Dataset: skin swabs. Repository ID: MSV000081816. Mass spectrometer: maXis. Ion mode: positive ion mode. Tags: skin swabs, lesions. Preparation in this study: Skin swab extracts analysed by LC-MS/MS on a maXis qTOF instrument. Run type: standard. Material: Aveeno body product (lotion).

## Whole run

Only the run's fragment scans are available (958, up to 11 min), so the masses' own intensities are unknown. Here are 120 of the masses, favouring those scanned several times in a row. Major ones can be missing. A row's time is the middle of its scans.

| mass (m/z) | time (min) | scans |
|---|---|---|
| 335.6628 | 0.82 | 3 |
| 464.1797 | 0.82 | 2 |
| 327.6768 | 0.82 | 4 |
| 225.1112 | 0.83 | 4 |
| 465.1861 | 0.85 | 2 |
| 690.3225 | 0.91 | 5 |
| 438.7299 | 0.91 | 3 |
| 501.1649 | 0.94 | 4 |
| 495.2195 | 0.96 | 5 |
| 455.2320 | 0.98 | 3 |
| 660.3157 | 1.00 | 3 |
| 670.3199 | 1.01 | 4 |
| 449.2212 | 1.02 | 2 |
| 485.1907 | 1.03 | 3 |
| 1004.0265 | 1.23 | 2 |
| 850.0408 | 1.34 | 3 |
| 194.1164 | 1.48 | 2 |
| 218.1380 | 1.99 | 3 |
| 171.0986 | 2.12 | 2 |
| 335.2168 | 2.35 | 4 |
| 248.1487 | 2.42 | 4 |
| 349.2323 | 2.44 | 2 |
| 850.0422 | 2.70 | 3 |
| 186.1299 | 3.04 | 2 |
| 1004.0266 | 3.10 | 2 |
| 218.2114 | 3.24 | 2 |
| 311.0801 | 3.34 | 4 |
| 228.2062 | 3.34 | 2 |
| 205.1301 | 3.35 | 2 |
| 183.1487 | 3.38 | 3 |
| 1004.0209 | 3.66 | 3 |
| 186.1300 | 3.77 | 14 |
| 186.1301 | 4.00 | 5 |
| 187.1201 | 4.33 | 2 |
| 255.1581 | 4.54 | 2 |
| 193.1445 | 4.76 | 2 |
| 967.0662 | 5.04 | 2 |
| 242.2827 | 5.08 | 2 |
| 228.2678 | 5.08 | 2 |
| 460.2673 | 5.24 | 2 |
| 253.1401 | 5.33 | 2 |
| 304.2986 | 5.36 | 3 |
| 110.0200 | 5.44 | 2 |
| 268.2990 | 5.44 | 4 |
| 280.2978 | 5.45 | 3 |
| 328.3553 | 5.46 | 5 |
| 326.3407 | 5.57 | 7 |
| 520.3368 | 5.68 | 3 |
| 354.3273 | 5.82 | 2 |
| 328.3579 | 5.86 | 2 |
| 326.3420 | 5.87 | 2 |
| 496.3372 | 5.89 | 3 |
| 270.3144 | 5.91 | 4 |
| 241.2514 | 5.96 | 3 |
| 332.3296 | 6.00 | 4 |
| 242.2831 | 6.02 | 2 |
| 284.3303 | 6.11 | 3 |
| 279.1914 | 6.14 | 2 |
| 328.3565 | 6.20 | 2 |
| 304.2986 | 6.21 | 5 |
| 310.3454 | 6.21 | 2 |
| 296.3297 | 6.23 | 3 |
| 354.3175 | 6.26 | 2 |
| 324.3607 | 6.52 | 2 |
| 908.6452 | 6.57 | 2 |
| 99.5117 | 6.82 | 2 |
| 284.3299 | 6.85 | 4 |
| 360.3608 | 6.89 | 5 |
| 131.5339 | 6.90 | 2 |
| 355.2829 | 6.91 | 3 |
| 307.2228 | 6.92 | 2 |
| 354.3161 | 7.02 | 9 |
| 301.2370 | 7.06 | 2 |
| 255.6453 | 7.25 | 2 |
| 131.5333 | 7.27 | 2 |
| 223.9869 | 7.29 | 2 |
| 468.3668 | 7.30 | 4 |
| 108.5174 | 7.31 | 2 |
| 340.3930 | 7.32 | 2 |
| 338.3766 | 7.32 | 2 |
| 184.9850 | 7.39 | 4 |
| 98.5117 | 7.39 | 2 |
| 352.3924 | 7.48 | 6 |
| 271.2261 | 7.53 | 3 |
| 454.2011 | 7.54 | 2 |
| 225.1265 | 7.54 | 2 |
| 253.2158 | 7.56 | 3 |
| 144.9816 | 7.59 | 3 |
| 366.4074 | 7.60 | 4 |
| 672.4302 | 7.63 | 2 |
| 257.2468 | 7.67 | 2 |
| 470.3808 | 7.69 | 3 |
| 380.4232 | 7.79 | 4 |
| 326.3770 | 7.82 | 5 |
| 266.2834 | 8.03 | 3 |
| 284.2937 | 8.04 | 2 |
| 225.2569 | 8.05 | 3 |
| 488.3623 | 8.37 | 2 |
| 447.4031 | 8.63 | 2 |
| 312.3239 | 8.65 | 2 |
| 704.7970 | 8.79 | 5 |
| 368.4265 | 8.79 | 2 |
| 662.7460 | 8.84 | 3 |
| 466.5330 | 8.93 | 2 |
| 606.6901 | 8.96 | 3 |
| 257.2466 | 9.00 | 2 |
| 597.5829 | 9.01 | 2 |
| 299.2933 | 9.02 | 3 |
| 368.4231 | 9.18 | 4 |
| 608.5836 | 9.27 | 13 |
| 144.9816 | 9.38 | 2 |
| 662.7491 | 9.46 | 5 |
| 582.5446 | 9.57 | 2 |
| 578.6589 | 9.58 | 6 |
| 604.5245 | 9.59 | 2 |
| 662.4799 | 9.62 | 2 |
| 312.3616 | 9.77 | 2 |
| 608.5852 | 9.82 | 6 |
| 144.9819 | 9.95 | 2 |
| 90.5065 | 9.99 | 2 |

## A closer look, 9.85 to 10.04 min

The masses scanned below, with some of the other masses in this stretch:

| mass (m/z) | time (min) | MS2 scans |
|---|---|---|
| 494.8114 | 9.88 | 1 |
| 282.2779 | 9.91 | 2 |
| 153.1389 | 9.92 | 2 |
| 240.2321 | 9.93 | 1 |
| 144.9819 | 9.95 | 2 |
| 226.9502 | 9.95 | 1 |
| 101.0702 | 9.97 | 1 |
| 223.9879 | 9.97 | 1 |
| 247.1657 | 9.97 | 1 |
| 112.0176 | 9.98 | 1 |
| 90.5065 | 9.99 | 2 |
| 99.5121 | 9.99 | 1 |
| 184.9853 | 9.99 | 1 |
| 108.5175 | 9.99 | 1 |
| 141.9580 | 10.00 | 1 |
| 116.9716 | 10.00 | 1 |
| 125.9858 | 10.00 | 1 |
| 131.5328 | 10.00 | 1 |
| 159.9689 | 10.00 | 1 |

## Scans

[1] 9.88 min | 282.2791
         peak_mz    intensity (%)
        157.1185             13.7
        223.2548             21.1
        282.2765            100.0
Best ion formula, uncertain: C18H36NO+. This scan alone may not settle the call.

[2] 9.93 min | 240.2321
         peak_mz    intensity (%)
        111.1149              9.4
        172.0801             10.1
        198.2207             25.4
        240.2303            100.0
Ion C15H30NO+, likely [M+H]+ of C15H29NO; structure open.
Candidates for C15H29NO [M+H]+, with the chance of each: 1-(4,4-dimethyl-azacyclododec-1-yl)ethanone, CC(=O)N1CCCCCCCCC(C)(C)CC1, p=0.09 | 1-(6,6-dimethyl-azacyclododec-1-yl)ethanone, CC(=O)N1CCCCCCC(C)(C)CCCC1, p=0.04 | 1-(5,5-dimethyl-azacyclododec-1-yl)ethanone, CC(=O)N1CCCCCCCC(C)(C)CCC1, p=0.03 | not listed, p=0.84
Annotated peaks: m/z 111.1149 C8H15+ | m/z 198.2207 C13H28N+ loss of C2H2O | m/z 240.2303 precursor

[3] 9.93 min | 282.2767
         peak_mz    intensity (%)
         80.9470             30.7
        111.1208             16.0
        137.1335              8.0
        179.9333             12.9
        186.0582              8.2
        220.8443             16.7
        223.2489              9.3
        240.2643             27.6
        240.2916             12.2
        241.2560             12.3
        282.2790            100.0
Best ion formula, uncertain: C18H36NO+. This scan alone may not settle the call.

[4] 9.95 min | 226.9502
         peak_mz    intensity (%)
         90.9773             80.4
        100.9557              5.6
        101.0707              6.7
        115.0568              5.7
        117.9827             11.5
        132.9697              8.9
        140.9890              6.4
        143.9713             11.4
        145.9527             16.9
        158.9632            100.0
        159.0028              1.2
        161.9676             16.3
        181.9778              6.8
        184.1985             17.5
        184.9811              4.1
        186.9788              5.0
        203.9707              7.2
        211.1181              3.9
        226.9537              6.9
Likely salt cluster ion.

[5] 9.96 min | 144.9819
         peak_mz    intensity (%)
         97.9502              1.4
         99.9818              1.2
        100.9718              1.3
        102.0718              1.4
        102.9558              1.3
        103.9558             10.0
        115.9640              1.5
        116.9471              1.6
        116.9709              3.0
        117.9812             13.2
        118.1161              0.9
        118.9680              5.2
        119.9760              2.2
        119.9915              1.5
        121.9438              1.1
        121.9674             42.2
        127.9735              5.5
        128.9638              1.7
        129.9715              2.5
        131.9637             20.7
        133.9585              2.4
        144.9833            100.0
Likely inorganic or metal-containing ion.

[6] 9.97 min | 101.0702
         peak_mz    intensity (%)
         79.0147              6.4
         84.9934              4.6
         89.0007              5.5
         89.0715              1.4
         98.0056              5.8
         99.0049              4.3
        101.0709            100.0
Best ion formula, uncertain: C4H9N2O+. This scan alone may not settle the call.

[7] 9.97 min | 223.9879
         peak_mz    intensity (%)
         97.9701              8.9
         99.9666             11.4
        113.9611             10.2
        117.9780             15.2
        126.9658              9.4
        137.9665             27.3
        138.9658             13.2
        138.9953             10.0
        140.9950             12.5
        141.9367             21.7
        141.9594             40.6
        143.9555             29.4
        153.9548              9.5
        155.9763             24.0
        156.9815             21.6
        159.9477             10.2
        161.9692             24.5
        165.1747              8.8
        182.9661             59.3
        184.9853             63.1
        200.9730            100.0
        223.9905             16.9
Likely inorganic or metal-containing ion. This scan alone may not settle the call.

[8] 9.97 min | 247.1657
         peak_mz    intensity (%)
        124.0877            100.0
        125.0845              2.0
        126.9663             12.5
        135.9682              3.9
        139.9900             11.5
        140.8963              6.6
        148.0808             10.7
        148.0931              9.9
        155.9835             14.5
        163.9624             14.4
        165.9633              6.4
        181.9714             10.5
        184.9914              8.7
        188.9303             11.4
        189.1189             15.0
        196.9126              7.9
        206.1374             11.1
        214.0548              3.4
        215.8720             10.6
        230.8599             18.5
Ion formula C12H19N6+; adduct and structure open. This scan alone may not settle the call.

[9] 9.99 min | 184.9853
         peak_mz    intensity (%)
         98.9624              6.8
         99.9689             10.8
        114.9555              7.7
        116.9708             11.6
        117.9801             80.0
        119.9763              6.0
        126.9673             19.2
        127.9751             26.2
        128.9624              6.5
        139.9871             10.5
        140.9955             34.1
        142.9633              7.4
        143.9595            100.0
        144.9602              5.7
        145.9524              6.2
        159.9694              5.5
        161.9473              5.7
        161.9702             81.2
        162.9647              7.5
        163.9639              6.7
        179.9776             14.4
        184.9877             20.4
Likely inorganic or metal-containing ion.

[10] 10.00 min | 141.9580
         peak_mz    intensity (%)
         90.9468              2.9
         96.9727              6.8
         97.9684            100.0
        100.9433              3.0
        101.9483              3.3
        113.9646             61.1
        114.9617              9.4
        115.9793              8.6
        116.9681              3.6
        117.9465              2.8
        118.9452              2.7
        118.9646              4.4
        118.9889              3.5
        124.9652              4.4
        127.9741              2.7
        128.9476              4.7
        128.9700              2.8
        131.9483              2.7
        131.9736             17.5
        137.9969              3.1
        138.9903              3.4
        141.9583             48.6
Likely inorganic or metal-containing ion.

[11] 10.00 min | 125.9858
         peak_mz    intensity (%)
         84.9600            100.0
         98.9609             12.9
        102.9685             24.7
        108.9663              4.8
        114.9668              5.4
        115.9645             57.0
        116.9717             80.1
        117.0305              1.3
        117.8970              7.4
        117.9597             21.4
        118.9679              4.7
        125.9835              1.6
Likely inorganic or metal-containing ion.

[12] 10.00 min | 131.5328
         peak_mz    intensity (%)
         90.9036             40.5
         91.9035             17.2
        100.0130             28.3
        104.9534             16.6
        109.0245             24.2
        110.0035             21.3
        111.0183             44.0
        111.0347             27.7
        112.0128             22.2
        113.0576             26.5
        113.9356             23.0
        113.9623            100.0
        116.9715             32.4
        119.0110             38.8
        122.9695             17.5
Likely inorganic or metal-containing ion. This scan alone may not settle the call.

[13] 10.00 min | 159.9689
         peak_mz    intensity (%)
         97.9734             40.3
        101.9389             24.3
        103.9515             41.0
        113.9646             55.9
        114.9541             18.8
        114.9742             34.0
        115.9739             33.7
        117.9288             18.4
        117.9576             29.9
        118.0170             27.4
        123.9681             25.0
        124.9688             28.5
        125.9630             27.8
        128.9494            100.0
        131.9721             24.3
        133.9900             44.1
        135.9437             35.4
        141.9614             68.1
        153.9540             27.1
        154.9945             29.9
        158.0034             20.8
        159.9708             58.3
Likely inorganic or metal-containing ion. This scan alone may not settle the call.

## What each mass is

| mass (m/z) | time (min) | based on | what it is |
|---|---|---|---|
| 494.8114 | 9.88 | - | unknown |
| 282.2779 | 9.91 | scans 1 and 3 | tentatively C18H36NO+ |
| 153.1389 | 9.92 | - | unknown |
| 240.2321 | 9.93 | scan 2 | probably C15H29NO [M+H]+ |
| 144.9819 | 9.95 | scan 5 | probably an inorganic or metal-containing ion |
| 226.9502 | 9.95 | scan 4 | probably a salt cluster ion |
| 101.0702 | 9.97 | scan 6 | tentatively C4H9N2O+ |
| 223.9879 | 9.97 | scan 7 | probably an inorganic or metal-containing ion |
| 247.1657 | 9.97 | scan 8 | probably C12H19N6+ |
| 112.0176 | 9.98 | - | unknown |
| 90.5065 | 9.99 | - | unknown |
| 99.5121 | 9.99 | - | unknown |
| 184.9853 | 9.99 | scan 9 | probably an inorganic or metal-containing ion |
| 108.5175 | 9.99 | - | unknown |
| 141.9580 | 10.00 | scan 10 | probably an inorganic or metal-containing ion |
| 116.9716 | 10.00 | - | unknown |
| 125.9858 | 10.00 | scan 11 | probably an inorganic or metal-containing ion |
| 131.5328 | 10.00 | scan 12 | probably an inorganic or metal-containing ion |
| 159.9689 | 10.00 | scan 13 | probably an inorganic or metal-containing ion |